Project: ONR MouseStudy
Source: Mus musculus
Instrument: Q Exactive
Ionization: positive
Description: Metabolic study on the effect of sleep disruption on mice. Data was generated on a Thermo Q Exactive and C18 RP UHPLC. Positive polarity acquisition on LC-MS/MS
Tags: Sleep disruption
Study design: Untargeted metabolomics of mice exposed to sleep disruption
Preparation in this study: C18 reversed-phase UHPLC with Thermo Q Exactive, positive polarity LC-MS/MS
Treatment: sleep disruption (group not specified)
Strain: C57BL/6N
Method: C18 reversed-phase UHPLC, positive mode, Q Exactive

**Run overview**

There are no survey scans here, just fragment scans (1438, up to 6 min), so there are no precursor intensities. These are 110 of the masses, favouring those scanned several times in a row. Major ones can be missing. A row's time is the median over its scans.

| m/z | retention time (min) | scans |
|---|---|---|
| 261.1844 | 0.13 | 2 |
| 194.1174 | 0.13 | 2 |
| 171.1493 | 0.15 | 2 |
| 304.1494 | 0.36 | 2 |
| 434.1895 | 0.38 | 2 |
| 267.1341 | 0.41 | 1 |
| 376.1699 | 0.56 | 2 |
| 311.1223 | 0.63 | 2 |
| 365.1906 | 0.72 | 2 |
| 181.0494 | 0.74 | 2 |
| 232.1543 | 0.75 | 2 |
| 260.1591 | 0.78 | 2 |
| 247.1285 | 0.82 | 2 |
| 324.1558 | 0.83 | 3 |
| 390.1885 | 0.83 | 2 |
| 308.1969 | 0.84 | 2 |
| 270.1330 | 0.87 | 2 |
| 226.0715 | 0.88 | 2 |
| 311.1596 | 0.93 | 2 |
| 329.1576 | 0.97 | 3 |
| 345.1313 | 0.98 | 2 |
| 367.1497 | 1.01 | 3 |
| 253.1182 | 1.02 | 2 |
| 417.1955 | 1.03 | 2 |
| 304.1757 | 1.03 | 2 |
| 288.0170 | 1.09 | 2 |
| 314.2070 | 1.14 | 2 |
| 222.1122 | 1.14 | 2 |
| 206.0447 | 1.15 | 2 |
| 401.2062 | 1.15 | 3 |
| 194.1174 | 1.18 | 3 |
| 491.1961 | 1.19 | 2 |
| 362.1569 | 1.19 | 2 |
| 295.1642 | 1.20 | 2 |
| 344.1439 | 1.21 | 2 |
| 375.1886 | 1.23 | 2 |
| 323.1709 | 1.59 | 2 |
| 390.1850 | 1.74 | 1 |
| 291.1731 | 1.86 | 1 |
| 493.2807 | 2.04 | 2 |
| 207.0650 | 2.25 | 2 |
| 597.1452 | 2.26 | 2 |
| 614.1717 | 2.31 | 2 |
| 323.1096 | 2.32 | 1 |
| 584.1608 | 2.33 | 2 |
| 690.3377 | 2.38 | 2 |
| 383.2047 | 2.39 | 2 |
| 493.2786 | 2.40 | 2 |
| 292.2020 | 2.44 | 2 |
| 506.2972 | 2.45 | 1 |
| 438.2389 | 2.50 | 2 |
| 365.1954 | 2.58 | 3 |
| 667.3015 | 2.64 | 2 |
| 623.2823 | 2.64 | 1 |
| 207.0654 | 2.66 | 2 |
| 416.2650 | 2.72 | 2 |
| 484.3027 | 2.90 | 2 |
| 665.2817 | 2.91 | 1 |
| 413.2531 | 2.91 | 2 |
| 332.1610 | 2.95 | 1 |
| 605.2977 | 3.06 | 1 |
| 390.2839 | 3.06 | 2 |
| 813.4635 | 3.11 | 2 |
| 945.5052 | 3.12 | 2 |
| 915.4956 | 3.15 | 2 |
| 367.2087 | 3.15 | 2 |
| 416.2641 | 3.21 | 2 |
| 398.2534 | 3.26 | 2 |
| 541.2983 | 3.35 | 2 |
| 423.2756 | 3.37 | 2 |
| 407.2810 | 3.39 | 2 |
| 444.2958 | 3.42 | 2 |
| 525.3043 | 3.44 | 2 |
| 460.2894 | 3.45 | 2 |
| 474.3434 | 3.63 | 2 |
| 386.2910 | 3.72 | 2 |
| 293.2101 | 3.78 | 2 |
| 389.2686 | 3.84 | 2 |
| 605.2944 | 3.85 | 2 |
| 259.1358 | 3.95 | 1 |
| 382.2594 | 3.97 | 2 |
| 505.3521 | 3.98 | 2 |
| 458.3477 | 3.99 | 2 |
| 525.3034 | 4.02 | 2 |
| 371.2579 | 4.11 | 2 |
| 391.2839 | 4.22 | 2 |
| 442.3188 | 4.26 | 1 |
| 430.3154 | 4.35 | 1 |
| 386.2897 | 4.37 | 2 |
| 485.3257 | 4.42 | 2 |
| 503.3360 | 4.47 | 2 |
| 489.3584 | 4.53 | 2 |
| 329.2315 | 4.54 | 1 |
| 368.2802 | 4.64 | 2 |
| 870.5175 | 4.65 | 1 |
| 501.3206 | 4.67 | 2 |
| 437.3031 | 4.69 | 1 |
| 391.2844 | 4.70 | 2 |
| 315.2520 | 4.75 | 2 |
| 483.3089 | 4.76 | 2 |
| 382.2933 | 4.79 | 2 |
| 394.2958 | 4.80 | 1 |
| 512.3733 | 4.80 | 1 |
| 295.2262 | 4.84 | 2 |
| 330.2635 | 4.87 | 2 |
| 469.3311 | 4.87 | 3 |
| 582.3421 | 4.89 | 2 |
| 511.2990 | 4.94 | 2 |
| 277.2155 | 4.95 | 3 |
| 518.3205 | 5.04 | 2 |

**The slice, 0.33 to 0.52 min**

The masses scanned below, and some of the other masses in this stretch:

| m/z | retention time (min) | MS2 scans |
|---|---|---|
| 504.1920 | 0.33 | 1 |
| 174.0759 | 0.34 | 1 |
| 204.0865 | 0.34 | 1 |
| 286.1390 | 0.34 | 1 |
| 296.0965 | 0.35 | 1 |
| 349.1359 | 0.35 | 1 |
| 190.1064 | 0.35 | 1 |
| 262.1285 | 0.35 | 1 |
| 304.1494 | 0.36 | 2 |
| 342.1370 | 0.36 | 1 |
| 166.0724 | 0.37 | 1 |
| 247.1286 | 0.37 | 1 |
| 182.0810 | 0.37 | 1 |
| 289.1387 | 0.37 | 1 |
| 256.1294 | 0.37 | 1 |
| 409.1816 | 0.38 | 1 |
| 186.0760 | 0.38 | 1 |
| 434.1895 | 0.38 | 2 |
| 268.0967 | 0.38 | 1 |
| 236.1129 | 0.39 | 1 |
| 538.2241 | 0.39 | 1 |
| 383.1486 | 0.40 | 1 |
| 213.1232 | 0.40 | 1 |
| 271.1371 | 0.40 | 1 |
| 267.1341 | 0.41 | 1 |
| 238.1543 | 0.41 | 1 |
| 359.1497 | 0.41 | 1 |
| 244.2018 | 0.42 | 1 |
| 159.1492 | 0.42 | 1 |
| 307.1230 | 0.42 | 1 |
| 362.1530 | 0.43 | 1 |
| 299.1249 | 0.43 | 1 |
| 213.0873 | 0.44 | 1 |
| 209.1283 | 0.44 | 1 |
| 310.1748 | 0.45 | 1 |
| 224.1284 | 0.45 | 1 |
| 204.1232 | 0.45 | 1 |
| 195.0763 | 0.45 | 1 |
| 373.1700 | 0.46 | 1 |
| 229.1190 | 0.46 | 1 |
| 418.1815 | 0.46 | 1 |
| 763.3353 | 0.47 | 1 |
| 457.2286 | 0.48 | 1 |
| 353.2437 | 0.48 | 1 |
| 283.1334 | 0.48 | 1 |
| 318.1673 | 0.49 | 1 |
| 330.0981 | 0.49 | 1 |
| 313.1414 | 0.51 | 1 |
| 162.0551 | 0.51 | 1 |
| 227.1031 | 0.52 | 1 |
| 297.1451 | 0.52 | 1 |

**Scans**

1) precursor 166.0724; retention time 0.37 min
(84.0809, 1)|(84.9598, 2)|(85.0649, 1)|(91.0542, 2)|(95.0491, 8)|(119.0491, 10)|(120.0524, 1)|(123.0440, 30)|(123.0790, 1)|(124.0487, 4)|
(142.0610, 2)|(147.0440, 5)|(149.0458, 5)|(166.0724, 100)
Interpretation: Ion formula probably C6H8N5O+.

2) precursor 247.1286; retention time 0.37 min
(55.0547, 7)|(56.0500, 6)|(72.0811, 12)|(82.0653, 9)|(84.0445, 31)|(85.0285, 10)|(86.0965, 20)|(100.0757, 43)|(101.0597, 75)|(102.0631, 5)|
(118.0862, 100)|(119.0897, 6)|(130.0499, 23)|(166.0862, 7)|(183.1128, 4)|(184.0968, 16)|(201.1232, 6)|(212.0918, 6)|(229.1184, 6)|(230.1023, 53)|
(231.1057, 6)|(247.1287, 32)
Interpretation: Composition C10H19N2O5+; not identified further. Estimated probability 1.00.
Assigned peaks:
- m/z 55.0547 C4H7+
- m/z 56.0500 C3H6N+
- m/z 72.0811 C4H10N+
- m/z 82.0653 C5H8N+
- m/z 84.0445 C4H6NO+
- m/z 85.0285 C4H5O2+
- m/z 86.0965 C5H12N+
- m/z 100.0757 C5H10NO+
- m/z 101.0597 C5H9O2+
- m/z 118.0862 C5H12NO2+
- m/z 130.0499 C5H8NO3+
- m/z 166.0862 C9H12NO2+
- m/z 183.1128 C9H15N2O2+ (loss of CH2O2 + H2O)
- m/z 184.0968 C9H14NO3+ (loss of CH5NO2)
- m/z 201.1232 C9H17N2O3+ (loss of CH2O2)
- m/z 212.0918 C10H14NO4+ (loss of H2O + NH3)
- m/z 229.1184 C10H17N2O4+ (loss of H2O)
- m/z 230.1023 C10H16NO5+ (loss of NH3)
- m/z 247.1287 precursor

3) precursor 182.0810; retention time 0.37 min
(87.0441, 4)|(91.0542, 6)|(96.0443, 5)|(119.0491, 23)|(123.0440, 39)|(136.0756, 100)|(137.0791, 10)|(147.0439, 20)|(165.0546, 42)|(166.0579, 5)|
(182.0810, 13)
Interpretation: Neutral formula C9H11NO3 ([M+H]+); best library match Tyrosine, SMILES NC(Cc1ccc(O)cc1)C(=O)O.
Assigned peaks:
- m/z 91.0542 C7H7+ (loss of C2H5NO3)
- m/z 119.0491 C8H7O+ (loss of CH5NO2)
- m/z 123.0440 C7H7O2+ (loss of C2H5NO)
- m/z 136.0756 C8H10NO+ (loss of CH2O2)
- m/z 147.0439 C9H7O2+ (loss of H2O + NH3)
- m/z 165.0546 C9H9O3+ (loss of NH3)
- m/z 182.0810 precursor

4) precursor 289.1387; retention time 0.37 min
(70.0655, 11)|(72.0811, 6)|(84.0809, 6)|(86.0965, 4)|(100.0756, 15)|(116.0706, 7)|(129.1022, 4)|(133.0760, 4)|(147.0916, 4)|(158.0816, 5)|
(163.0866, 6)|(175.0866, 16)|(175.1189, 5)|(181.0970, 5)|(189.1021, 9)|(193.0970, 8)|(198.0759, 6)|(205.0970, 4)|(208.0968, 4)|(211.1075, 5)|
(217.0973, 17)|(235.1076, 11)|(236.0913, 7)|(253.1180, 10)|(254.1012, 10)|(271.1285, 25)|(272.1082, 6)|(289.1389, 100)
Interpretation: Ion C12H21N2O6+, likely [M+H]+ of C12H20N2O6; structure open. Estimated probability 0.92.
Chance of each structure for C12H20N2O6 [M+H]+:
- 0.08 4-[6-(2,3,4-trihydroxybutyl)pyrazin-2-yl]butane-1,2,3-triol, OCC(O)C(O)Cc1cncc(CC(O)C(O)CO)n1
- 0.06 4-[5-(2,3,4-trihydroxybutyl)pyrazin-2-yl]butane-1,2,3-triol, OCC(O)C(O)Cc1cnc(CC(O)C(O)CO)cn1 (in silico)
- 0.05 1-[5-(3,4-dihydroxybutyl)pyrazin-2-yl]butane-1,2,3,4-tetrol, OCC(O)CCc1cnc(C(O)C(O)C(O)CO)cn1
- 0.81 something else
Assigned peaks:
- m/z 70.0655 C4H8N+
- m/z 72.0811 C4H10N+
- m/z 84.0809 C5H10N+
- m/z 86.0965 C5H12N+
- m/z 100.0756 C5H10NO+
- m/z 116.0706 C5H10NO2+
- m/z 129.1022 C6H13N2O+
- m/z 133.0760 C8H9N2+
- m/z 147.0916 C9H11N2+
- m/z 158.0816 C7H12NO3+
- m/z 163.0866 C9H11N2O+
- m/z 175.0866 C10H11N2O+
- m/z 181.0970 C9H13N2O2+
- m/z 189.1021 C11H13N2O+
- m/z 193.0970 C10H13N2O2+
- m/z 198.0759 C9H12NO4+ (loss of C3H9NO2)
- m/z 205.0970 C11H13N2O2+
- m/z 208.0968 C11H14NO3+
- m/z 211.1075 C10H15N2O3+ (loss of C2H6O3)
- m/z 217.0973 C12H13N2O2+
- m/z 235.1076 C12H15N2O3+ (loss of 3 H2O)
- m/z 236.0913 C12H14NO4+ (loss of 2 H2O + NH3)
- m/z 253.1180 C12H17N2O4+ (loss of 2 H2O)
- m/z 254.1012 C12H16NO5+ (loss of H2O + NH3)
- m/z 271.1285 C12H19N2O5+ (loss of H2O)
- m/z 289.1389 precursor

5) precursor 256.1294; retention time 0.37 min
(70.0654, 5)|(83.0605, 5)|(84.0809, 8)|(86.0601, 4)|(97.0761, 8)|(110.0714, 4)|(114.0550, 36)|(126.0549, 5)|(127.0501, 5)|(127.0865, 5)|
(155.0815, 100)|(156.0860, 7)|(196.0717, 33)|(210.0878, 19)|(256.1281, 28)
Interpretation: Composition C11H18N3O4+; not identified further. This scan alone may not settle the call. Estimated probability 0.93.
Assigned peaks:
- m/z 70.0654 C4H8N+
- m/z 83.0605 C4H7N2+
- m/z 84.0809 C5H10N+
- m/z 86.0601 C4H8NO+
- m/z 97.0761 C5H9N2+
- m/z 110.0714 C5H8N3+
- m/z 114.0550 C5H8NO2+
- m/z 126.0549 C6H8NO2+
- m/z 127.0501 C5H7N2O2+
- m/z 127.0865 C6H11N2O+
- m/z 155.0815 C7H11N2O2+
- m/z 196.0717 C8H10N3O3+ (loss of C3H8O)
- m/z 210.0878 C9H12N3O3+ (loss of C2H6O)
- m/z 256.1281 precursor

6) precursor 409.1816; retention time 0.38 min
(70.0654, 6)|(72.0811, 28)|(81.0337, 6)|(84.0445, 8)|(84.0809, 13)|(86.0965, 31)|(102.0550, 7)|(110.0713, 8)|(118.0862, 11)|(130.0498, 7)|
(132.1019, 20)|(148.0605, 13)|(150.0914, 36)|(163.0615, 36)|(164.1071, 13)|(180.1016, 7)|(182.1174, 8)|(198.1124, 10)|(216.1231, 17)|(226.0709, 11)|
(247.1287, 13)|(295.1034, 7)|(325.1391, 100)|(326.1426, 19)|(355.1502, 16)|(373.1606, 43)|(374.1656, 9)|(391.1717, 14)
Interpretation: Ion C16H29N2O10+, likely [M+H]+ of C16H28N2O10; structure open. Estimated probability 0.84.
Chance of each structure for C16H28N2O10 [M+H]+:
- 0.35 N-(1-deoxyfructos-1-yl)-isoleucyl-aspartate, CCC(C)C(NCC1(O)OCC(O)C(O)C1O)C(=O)NC(CC(=O)O)C(=O)O
- 0.05 N-(1-deoxyfructos-1-yl)-valyl-glutamate, CC(C)C(NCC1(O)OCC(O)C(O)C1O)C(=O)NC(CCC(=O)O)C(=O)O
- 0.04 CC(C)CC(NCC(=O)C(O)C(O)C(O)CO)C(=O)NC(CC(=O)O)C(=O)O (in silico)
- 0.56 something else
Assigned peaks:
- m/z 70.0654 C4H8N+
- m/z 72.0811 C4H10N+
- m/z 81.0337 C5H5O+
- m/z 84.0445 C4H6NO+
- m/z 84.0809 C5H10N+
- m/z 86.0965 C5H12N+
- m/z 102.0550 C4H8NO2+
- m/z 118.0862 C5H12NO2+
- m/z 130.0498 C5H8NO3+
- m/z 132.1019 C6H14NO2+
- m/z 148.0605 C5H10NO4+
- m/z 150.0914 C9H12NO+
- m/z 164.1071 C10H14NO+
- m/z 180.1016 C10H14NO2+
- m/z 182.1174 C10H16NO2+
- m/z 198.1124 C10H16NO3+
- m/z 216.1231 C10H18NO4+
- m/z 247.1287 C10H19N2O5+
- m/z 295.1034 C11H19O9+
- m/z 325.1391 C15H21N2O6+
- m/z 355.1502 C16H23N2O7+ (loss of 3 H2O)
- m/z 373.1606 C16H25N2O8+ (loss of 2 H2O)
- m/z 391.1717 C16H27N2O9+ (loss of H2O)

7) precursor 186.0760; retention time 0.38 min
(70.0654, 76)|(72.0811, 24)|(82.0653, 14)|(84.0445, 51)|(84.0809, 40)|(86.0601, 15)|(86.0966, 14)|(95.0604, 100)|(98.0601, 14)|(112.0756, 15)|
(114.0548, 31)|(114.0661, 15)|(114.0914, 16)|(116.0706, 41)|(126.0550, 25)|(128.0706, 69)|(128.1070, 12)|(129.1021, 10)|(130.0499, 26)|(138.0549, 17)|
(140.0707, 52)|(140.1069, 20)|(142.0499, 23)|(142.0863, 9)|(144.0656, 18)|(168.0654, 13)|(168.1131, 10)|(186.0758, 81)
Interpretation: Ion C8H12NO4+, likely [M+H]+ of C8H11NO4; structure open. Estimated probability 0.82.
Assigned peaks:
- m/z 70.0654 C4H8N+
- m/z 72.0811 C4H10N+
- m/z 82.0653 C5H8N+
- m/z 84.0445 C4H6NO+
- m/z 84.0809 C5H10N+
- m/z 86.0601 C4H8NO+
- m/z 86.0966 C5H12N+ (loss of C3O4)
- m/z 98.0601 C5H8NO+ (loss of C3H4O3)
- m/z 112.0756 C6H10NO+ (loss of C2H2O3)
- m/z 114.0548 C5H8NO2+ (loss of C3H4O2)
- m/z 114.0914 C6H12NO+ (loss of C2O3)
- m/z 116.0706 C5H10NO2+ (loss of C3H2O2)
- m/z 126.0550 C6H8NO2+ (loss of C2H4O2)
- m/z 128.0706 C6H10NO2+ (loss of C2H2O2)
- m/z 130.0499 C5H8NO3+ (loss of C3H4O)
- m/z 138.0549 C7H8NO2+ (loss of CH4O2)
- m/z 140.0707 C7H10NO2+ (loss of CH2O2)
- m/z 142.0499 C6H8NO3+ (loss of C2H4O)
- m/z 142.0863 C7H12NO2+ (loss of CO2)
- m/z 144.0656 C6H10NO3+ (loss of C2H2O)
- m/z 168.0654 C8H10NO3+ (loss of H2O)
- m/z 186.0758 precursor

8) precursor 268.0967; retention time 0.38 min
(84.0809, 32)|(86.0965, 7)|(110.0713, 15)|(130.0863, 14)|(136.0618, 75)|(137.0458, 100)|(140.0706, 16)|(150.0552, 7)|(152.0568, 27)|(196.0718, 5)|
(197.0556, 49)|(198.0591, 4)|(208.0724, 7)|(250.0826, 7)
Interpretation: Ion formula probably C16H14NO3+. The call may need more than this one scan.

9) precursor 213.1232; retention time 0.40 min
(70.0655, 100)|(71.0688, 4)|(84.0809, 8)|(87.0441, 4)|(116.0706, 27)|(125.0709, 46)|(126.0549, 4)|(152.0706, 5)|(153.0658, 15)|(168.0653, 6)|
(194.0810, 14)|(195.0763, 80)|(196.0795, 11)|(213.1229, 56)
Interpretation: Ion C10H17N2O3+, likely [M+H]+ of C10H16N2O3; structure open. Estimated probability 0.96.
Chance of each structure for C10H16N2O3 [M+H]+:
- 0.22 Pro-Pro, O=C(O)C1CCCN1C(=O)C1CCCN1
- 0.78 something else
Assigned peaks:
- m/z 70.0655 C4H8N+
- m/z 84.0809 C5H10N+
- m/z 87.0441 C4H7O2+
- m/z 116.0706 C5H10NO2+ (loss of C5H7NO)
- m/z 125.0709 C6H9N2O+ (loss of C4H8O2)
- m/z 126.0549 C6H8NO2+ (loss of C4H9NO)
- m/z 152.0706 C8H10NO2+ (loss of C2H7NO)
- m/z 153.0658 C7H9N2O2+ (loss of C3H8O)
- m/z 168.0653 C8H10NO3+ (loss of C2H7N)
- m/z 213.1229 precursor

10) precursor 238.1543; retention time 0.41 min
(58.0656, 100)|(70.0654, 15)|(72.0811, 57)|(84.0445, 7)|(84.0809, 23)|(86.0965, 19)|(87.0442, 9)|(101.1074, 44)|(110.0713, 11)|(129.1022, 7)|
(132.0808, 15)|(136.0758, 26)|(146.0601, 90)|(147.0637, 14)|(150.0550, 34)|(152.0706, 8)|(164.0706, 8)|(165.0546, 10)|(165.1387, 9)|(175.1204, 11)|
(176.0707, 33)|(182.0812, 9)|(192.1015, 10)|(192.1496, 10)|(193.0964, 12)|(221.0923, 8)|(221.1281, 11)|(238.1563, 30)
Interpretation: Ion C12H20N3O2+, likely [M+H]+ of C12H19N3O2; structure open. Estimated probability 0.88.
Assigned peaks:
- m/z 58.0656 C3H8N+
- m/z 70.0654 C4H8N+
- m/z 72.0811 C4H10N+
- m/z 84.0445 C4H6NO+
- m/z 84.0809 C5H10N+
- m/z 86.0965 C5H12N+
- m/z 87.0442 C4H7O2+
- m/z 101.1074 C5H13N2+
- m/z 110.0713 C5H8N3+
- m/z 129.1022 C6H13N2O+
- m/z 132.0808 C9H10N+
- m/z 136.0758 C8H10NO+
- m/z 146.0601 C9H8NO+
- m/z 150.0550 C8H8NO2+ (loss of C4H12N2)
- m/z 152.0706 C8H10NO2+ (loss of C4H10N2)
- m/z 164.0706 C9H10NO2+ (loss of C3H10N2)
- m/z 165.1387 C10H17N2+ (loss of C2H3NO2)
- m/z 192.1015 C11H14NO2+ (loss of CH6N2)
- m/z 192.1496 C11H18N3+ (loss of CH2O2)
- m/z 193.0964 C10H13N2O2+ (loss of C2H7N)
- m/z 221.1281 C12H17N2O2+ (loss of NH3)
- m/z 238.1563 precursor

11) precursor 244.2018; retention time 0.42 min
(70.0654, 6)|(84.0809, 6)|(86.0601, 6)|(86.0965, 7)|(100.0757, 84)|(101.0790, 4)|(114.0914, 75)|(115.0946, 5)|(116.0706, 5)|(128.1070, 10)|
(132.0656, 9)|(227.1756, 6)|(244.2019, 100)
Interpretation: Composition C12H26N3O2+; not identified further. Estimated probability 1.00.
Assigned peaks:
- m/z 70.0654 C4H8N+
- m/z 84.0809 C5H10N+
- m/z 86.0601 C4H8NO+
- m/z 86.0965 C5H12N+
- m/z 100.0757 C5H10NO+
- m/z 114.0914 C6H12NO+
- m/z 116.0706 C5H10NO2+
- m/z 128.1070 C7H14NO+
- m/z 227.1756 C12H23N2O2+ (loss of NH3)
- m/z 244.2019 precursor

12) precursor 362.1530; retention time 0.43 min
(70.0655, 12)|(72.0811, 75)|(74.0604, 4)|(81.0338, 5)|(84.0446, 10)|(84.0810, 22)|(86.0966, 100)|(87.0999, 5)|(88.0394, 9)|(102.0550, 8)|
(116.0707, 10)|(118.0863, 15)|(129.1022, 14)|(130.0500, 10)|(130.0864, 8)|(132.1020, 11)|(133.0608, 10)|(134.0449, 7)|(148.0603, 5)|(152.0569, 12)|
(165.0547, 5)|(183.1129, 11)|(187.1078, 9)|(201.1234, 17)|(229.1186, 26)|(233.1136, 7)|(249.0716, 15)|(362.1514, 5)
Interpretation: Ion C14H24N3O8+, likely [M+H]+ of C14H23N3O8; structure open. Estimated probability 0.96.
Chance of each structure for C14H23N3O8 [M+H]+:
- 0.06 Leu-Asp-Asp, CC(C)CC(N)C(=O)NC(CC(=O)O)C(=O)NC(CC(=O)O)C(=O)O
- 0.05 Ile-Asp-Asp, CCC(C)C(N)C(=O)NC(CC(=O)O)C(=O)NC(CC(=O)O)C(=O)O
- 0.89 something else
Assigned peaks:
- m/z 70.0655 C4H8N+
- m/z 72.0811 C4H10N+
- m/z 74.0604 C3H8NO+
- m/z 81.0338 C5H5O+
- m/z 84.0446 C4H6NO+
- m/z 84.0810 C5H10N+
- m/z 86.0966 C5H12N+
- m/z 88.0394 C3H6NO2+
- m/z 102.0550 C4H8NO2+
- m/z 116.0707 C5H10NO2+
- m/z 118.0863 C5H12NO2+
- m/z 129.1022 C6H13N2O+
- m/z 130.0500 C5H8NO3+
- m/z 130.0864 C6H12NO2+
- m/z 132.1020 C6H14NO2+
- m/z 133.0608 C4H9N2O3+
- m/z 134.0449 C4H8NO4+
- m/z 148.0603 C5H10NO4+
- m/z 152.0569 C7H8N2O2+•
- m/z 165.0547 C9H9O3+
- m/z 183.1129 C9H15N2O2+
- m/z 187.1078 C8H15N2O3+
- m/z 201.1234 C9H17N2O3+
- m/z 229.1186 C10H17N2O4+
- m/z 233.1136 C9H17N2O5+
- m/z 249.0716 C8H13N2O7+

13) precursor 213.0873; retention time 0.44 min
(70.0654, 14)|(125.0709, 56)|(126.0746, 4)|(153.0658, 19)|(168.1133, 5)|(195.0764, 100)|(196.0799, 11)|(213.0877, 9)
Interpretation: [M+H]+ of C9H12N2O4; a weak lead is O=C(O)CC1NC(=O)C2CCCN2C1=O or something close to it. Estimated probability 0.56.
Assigned peaks:
- m/z 70.0654 C4H8N+
- m/z 125.0709 C6H9N2O+ (loss of C3H4O3)
- m/z 153.0658 C7H9N2O2+ (loss of C2H4O2)
- m/z 195.0764 C9H11N2O3+ (loss of H2O)
- m/z 213.0877 precursor

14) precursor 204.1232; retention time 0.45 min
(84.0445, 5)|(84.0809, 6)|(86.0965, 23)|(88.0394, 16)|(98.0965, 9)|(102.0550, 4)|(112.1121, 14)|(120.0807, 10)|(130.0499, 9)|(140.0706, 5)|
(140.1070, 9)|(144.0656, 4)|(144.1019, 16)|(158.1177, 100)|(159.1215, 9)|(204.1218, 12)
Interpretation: Composition C9H18NO4+; not identified further. Estimated probability 1.00.
Assigned peaks:
- m/z 84.0445 C4H6NO+
- m/z 84.0809 C5H10N+
- m/z 86.0965 C5H12N+
- m/z 88.0394 C3H6NO2+
- m/z 98.0965 C6H12N+
- m/z 102.0550 C4H8NO2+
- m/z 112.1121 C7H14N+ (loss of C2H4O4)
- m/z 120.0807 C8H10N+
- m/z 130.0499 C5H8NO3+ (loss of C4H10O)
- m/z 140.0706 C7H10NO2+
- m/z 140.1070 C8H14NO+ (loss of CH2O2 + H2O)
- m/z 144.0656 C6H10NO3+ (loss of C3H8O)
- m/z 144.1019 C7H14NO2+ (loss of C2H4O2)
- m/z 158.1177 C8H16NO2+ (loss of CH2O2)
- m/z 204.1218 precursor

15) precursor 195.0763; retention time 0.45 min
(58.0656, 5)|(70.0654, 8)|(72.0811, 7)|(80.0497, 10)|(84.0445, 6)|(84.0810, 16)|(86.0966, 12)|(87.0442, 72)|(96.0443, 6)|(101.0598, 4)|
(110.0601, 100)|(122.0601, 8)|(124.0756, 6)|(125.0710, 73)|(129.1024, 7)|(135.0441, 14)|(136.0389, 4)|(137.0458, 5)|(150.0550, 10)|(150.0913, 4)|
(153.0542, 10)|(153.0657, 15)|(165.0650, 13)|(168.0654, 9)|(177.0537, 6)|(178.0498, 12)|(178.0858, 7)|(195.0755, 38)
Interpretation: Appears at about the same time as scan 13, and the two masses fit one molecule, C9H12N2O4, as [M+H]+ there and [M+H-H2O]+ here. That would make the ion C9H11N2O3+.
Assigned peaks:
- m/z 58.0656 C3H8N+
- m/z 70.0654 C4H8N+
- m/z 80.0497 C5H6N+
- m/z 84.0445 C4H6NO+
- m/z 87.0442 C4H7O2+
- m/z 96.0443 C5H6NO+ (loss of C4H5NO2)
- m/z 101.0598 C5H9O2+ (loss of C4H2N2O)
- m/z 110.0601 C6H8NO+ (loss of C3H3NO2)
- m/z 122.0601 C7H8NO+ (loss of C2H3NO2)
- m/z 124.0756 C7H10NO+ (loss of C2HNO2)
- m/z 125.0710 C6H9N2O+ (loss of C3H2O2)
- m/z 135.0441 C8H7O2+ (loss of CH4N2O)
- m/z 136.0389 C7H6NO2+ (loss of C2H5NO)
- m/z 150.0550 C8H8NO2+ (loss of CH3NO)
- m/z 153.0542 C8H9O3+ (loss of CH2N2)
- m/z 153.0657 C7H9N2O2+ (loss of C2H2O)
- m/z 165.0650 C8H9N2O2+ (loss of CH2O)
- m/z 168.0654 C8H10NO3+ (loss of HCN)
- m/z 178.0498 C9H8NO3+ (loss of NH3)
- m/z 195.0755 precursor

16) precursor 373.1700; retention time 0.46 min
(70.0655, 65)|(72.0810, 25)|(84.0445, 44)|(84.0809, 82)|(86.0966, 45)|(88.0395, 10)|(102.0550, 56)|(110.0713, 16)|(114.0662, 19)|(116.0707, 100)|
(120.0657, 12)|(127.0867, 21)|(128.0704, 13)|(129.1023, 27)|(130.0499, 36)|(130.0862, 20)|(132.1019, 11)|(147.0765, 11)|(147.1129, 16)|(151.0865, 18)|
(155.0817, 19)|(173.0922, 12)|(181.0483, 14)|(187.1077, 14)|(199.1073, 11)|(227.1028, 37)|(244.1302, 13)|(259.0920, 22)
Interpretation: Low-mass fragments fit 130.0499 C5H8NO3+, 120.0657 C4H10NO3+, 116.0707 C5H10NO2+, 102.0550 C4H8NO2+, 88.0395 C3H6NO2+, 86.0966 C5H12N+, 84.0809 C5H10N+, 84.0445 C4H6NO+, 72.0810 C4H10N+, 70.0655 C4H8N+.

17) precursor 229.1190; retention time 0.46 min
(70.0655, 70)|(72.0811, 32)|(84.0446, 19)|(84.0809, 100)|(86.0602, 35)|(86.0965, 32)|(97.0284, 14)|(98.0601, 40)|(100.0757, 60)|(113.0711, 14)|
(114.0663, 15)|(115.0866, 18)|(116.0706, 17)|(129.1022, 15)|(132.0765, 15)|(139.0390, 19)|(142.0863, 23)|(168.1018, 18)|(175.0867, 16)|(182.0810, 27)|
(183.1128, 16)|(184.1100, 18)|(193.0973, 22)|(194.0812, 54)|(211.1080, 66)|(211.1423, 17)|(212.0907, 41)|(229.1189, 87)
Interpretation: Composition C10H17N2O4+; not identified further. Estimated probability 0.99.
Assigned peaks:
- m/z 70.0655 C4H8N+
- m/z 72.0811 C4H10N+
- m/z 84.0446 C4H6NO+
- m/z 84.0809 C5H10N+
- m/z 86.0602 C4H8NO+
- m/z 86.0965 C5H12N+
- m/z 97.0284 C5H5O2+
- m/z 98.0601 C5H8NO+
- m/z 100.0757 C5H10NO+
- m/z 113.0711 C5H9N2O+
- m/z 115.0866 C5H11N2O+
- m/z 116.0706 C5H10NO2+
- m/z 129.1022 C6H13N2O+
- m/z 139.0390 C7H7O3+ (loss of C3H10N2O)
- m/z 142.0863 C7H12NO2+ (loss of C3H5NO2)
- m/z 168.1018 C9H14NO2+ (loss of CH3NO2)
- m/z 175.0867 C10H11N2O+ (loss of 3 H2O)
- m/z 182.0810 C9H12NO3+ (loss of CH5NO)
- m/z 183.1128 C9H15N2O2+ (loss of CH2O2)
- m/z 193.0973 C10H13N2O2+ (loss of 2 H2O)
- m/z 194.0812 C10H12NO3+ (loss of H2O + NH3)
- m/z 211.1080 C10H15N2O3+ (loss of H2O)
- m/z 212.0907 C10H14NO4+ (loss of NH3)
- m/z 229.1189 precursor

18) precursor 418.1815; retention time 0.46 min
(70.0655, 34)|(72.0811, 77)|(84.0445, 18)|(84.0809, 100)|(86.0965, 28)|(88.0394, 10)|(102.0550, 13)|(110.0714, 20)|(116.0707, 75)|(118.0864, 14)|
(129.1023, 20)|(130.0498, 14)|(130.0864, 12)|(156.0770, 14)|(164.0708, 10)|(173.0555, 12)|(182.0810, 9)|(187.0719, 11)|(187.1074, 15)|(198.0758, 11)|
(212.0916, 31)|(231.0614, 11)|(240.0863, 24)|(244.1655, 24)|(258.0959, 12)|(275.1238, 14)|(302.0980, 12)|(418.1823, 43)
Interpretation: Ion C17H28N3O9+, likely [M+H]+ of C17H27N3O9; structure open. Estimated probability 0.94.
Assigned peaks:
- m/z 70.0655 C4H8N+
- m/z 72.0811 C4H10N+
- m/z 84.0445 C4H6NO+
- m/z 84.0809 C5H10N+
- m/z 86.0965 C5H12N+
- m/z 88.0394 C3H6NO2+
- m/z 102.0550 C4H8NO2+
- m/z 110.0714 C5H8N3+
- m/z 116.0707 C5H10NO2+
- m/z 118.0864 C5H12NO2+
- m/z 129.1023 C6H13N2O+
- m/z 130.0498 C5H8NO3+
- m/z 130.0864 C6H12NO2+
- m/z 156.0770 C6H10N3O2+
- m/z 164.0708 C9H10NO2+
- m/z 173.0555 C6H9N2O4+
- m/z 182.0810 C9H12NO3+
- m/z 187.0719 C7H11N2O4+
- m/z 187.1074 C8H15N2O3+
- m/z 198.0758 C9H12NO4+
- m/z 212.0916 C10H14NO4+
- m/z 231.0614 C8H11N2O6+
- m/z 240.0863 C11H14NO5+
- m/z 244.1655 C11H22N3O3+
- m/z 258.0959 C11H16NO6+
- m/z 275.1238 C11H19N2O6+
- m/z 302.0980 C11H16N3O7+
- m/z 418.1823 precursor

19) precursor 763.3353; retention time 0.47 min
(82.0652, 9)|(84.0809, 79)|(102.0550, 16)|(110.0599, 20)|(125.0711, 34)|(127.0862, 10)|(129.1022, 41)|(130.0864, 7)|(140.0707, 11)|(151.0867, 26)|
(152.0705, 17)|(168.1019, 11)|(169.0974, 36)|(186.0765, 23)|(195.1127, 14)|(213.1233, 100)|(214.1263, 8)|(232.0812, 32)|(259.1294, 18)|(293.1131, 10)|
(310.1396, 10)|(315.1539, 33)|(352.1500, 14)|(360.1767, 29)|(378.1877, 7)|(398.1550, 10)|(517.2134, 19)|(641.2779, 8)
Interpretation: Low-mass fragments fit 102.0550 C4H8NO2+, 84.0809 C5H10N+, 82.0652 C5H8N+.

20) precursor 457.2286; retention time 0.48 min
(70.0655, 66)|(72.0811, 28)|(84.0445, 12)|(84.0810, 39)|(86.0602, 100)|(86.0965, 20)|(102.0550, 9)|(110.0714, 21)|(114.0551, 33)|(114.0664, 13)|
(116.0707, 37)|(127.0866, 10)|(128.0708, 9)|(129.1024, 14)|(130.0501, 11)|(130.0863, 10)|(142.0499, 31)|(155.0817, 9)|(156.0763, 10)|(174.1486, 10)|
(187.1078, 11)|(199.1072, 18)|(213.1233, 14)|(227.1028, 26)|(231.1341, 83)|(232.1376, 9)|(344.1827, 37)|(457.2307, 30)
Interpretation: Ion C20H33N4O8+, likely [M+H]+ of C20H32N4O8; structure open. Estimated probability 0.99.
Assigned peaks:
- m/z 70.0655 C4H8N+
- m/z 72.0811 C4H10N+
- m/z 84.0445 C4H6NO+
- m/z 84.0810 C5H10N+
- m/z 86.0602 C4H8NO+
- m/z 86.0965 C5H12N+
- m/z 102.0550 C4H8NO2+
- m/z 110.0714 C5H8N3+
- m/z 114.0551 C5H8NO2+
- m/z 114.0664 C4H8N3O+
- m/z 116.0707 C5H10NO2+
- m/z 127.0866 C6H11N2O+
- m/z 128.0708 C6H10NO2+
- m/z 129.1024 C6H13N2O+
- m/z 130.0501 C5H8NO3+
- m/z 130.0863 C6H12NO2+
- m/z 142.0499 C6H8NO3+
- m/z 155.0817 C7H11N2O2+
- m/z 156.0763 C6H10N3O2+
- m/z 174.1486 C9H20NO2+
- m/z 187.1078 C8H15N2O3+
- m/z 199.1072 C9H15N2O3+
- m/z 213.1233 C10H17N2O3+
- m/z 227.1028 C10H15N2O4+
- m/z 231.1341 C10H19N2O4+
- m/z 344.1827 C15H26N3O6+
- m/z 457.2307 precursor

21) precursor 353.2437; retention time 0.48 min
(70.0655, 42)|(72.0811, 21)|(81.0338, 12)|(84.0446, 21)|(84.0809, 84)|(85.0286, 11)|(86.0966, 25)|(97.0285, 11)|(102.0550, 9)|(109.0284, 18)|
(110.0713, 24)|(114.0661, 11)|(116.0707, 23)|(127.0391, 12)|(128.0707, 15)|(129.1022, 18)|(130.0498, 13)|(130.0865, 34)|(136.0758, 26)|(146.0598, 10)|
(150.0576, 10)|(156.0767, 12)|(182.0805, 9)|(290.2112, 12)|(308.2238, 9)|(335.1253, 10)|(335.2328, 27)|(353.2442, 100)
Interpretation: Ion C19H33N2O4+, likely [M+H]+ of C19H32N2O4; structure open. Estimated probability 0.78.
Assigned peaks:
- m/z 70.0655 C4H8N+
- m/z 72.0811 C4H10N+
- m/z 81.0338 C5H5O+
- m/z 84.0446 C4H6NO+
- m/z 84.0809 C5H10N+
- m/z 85.0286 C4H5O2+
- m/z 86.0966 C5H12N+
- m/z 97.0285 C5H5O2+
- m/z 102.0550 C4H8NO2+
- m/z 109.0284 C6H5O2+
- m/z 116.0707 C5H10NO2+
- m/z 127.0391 C6H7O3+
- m/z 128.0707 C6H10NO2+
- m/z 129.1022 C6H13N2O+
- m/z 130.0498 C5H8NO3+
- m/z 130.0865 C6H12NO2+
- m/z 136.0758 C8H10NO+
- m/z 146.0598 C9H8NO+
- m/z 182.0805 C9H12NO3+
- m/z 290.2112 C18H28NO2+ (loss of CH5NO2)
- m/z 308.2238 C18H30NO3+ (loss of CH3NO)
- m/z 335.2328 C19H31N2O3+ (loss of H2O)
- m/z 353.2442 precursor

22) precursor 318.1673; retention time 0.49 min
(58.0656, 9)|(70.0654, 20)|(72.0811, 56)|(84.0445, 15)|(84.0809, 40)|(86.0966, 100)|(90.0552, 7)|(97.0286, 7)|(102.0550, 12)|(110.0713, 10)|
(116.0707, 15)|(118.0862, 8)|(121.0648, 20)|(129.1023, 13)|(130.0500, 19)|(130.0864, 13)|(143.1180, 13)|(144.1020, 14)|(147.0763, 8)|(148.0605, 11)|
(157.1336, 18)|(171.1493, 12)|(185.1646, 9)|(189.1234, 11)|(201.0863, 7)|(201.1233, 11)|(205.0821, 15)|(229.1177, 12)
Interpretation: Ion C13H24N3O6+, likely [M+H]+ of C13H23N3O6; structure open. Estimated probability 0.97.
Assigned peaks:
- m/z 58.0656 C3H8N+
- m/z 70.0654 C4H8N+
- m/z 72.0811 C4H10N+
- m/z 84.0445 C4H6NO+
- m/z 84.0809 C5H10N+
- m/z 86.0966 C5H12N+
- m/z 90.0552 C3H8NO2+
- m/z 97.0286 C5H5O2+
- m/z 102.0550 C4H8NO2+
- m/z 110.0713 C5H8N3+
- m/z 116.0707 C5H10NO2+
- m/z 118.0862 C5H12NO2+
- m/z 121.0648 C8H9O+
- m/z 129.1023 C6H13N2O+
- m/z 130.0500 C5H8NO3+
- m/z 130.0864 C6H12NO2+
- m/z 143.1180 C7H15N2O+
- m/z 144.1020 C7H14NO2+
- m/z 147.0763 C5H11N2O3+
- m/z 148.0605 C5H10NO4+
- m/z 157.1336 C8H17N2O+
- m/z 171.1493 C9H19N2O+
- m/z 185.1646 C10H21N2O+
- m/z 189.1234 C8H17N2O3+
- m/z 201.0863 C8H13N2O4+
- m/z 201.1233 C9H17N2O3+
- m/z 205.0821 C7H13N2O5+
- m/z 229.1177 C10H17N2O4+ (loss of C3H7NO2)

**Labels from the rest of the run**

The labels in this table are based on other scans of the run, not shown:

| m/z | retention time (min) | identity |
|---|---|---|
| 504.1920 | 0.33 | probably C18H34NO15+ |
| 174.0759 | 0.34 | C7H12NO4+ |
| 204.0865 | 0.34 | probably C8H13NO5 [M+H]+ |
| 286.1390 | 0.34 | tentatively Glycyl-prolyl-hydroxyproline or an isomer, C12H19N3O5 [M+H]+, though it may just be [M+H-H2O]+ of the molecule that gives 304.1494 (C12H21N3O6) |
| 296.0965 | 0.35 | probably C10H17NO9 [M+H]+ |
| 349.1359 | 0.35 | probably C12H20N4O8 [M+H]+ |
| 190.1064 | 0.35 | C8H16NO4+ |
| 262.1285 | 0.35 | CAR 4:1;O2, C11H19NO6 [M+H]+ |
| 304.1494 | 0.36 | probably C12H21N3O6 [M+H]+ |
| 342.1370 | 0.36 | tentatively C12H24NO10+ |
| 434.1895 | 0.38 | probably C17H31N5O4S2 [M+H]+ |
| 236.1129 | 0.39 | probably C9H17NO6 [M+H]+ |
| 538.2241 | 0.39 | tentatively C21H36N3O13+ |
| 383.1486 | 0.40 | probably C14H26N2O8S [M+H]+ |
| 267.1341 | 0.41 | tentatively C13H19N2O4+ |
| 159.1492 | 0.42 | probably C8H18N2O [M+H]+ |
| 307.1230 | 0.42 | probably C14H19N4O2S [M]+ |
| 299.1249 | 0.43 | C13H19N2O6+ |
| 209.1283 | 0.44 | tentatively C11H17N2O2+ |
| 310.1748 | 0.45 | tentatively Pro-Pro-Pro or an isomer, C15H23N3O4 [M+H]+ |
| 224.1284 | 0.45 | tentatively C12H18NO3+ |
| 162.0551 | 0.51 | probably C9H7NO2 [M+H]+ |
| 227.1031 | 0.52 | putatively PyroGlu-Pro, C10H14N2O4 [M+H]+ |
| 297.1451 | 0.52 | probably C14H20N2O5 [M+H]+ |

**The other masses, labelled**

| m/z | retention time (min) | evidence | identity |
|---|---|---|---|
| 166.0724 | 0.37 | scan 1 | tentatively C6H8N5O+ |
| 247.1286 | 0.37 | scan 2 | C10H19N2O5+ |
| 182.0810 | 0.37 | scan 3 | putatively Tyrosine, C9H11NO3 [M+H]+ |
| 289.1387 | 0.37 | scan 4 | probably C12H20N2O6 [M+H]+ |
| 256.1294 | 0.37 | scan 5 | probably C11H18N3O4+ |
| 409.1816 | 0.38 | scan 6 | probably C16H28N2O10 [M+H]+ |
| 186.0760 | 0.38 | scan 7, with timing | probably [M+H-H2O]+ of the molecule that gives 204.0865 (C8H13NO5) |
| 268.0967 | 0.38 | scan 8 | tentatively C16H14NO3+ |
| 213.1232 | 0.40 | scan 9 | probably C10H16N2O3 [M+H]+ |
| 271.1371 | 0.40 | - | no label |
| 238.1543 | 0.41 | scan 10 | probably C12H19N3O2 [M+H]+ |
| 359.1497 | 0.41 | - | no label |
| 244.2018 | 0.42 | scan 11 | C12H26N3O2+ |
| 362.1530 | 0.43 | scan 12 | probably C14H23N3O8 [M+H]+ |
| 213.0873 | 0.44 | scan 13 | tentatively O=C(O)CC1NC(=O)C2CCCN2C1=O or an isomer, C9H12N2O4 [M+H]+ |
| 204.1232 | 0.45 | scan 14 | C9H18NO4+ |
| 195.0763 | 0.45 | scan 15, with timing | probably [M+H-H2O]+ of the molecule that gives 213.0873 (tentatively O=C(O)CC1NC(=O)C2CCCN2C1=O or an isomer) |
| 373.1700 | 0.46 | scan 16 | no label |
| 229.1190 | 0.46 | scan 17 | C10H17N2O4+ |
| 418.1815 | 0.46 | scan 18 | probably C17H27N3O9 [M+H]+ |
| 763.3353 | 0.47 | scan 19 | no label |
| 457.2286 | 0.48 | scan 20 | probably C20H32N4O8 [M+H]+ |
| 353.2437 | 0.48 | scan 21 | probably C19H32N2O4 [M+H]+ |
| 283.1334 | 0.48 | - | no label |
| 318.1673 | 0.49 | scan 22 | probably C13H23N3O6 [M+H]+ |
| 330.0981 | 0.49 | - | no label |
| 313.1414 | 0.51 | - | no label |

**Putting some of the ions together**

- At 0.34 min, 2 masses probably come from one molecule, C8H13NO5: 204.0865 [M+H]+ and 186.0760 [M+H-H2O]+.
- At 0.44 min, 2 masses probably come from one molecule, tentatively O=C(O)CC1NC(=O)C2CCCN2C1=O or an isomer (C9H12N2O4): 213.0873 [M+H]+ and 195.0763 [M+H-H2O]+.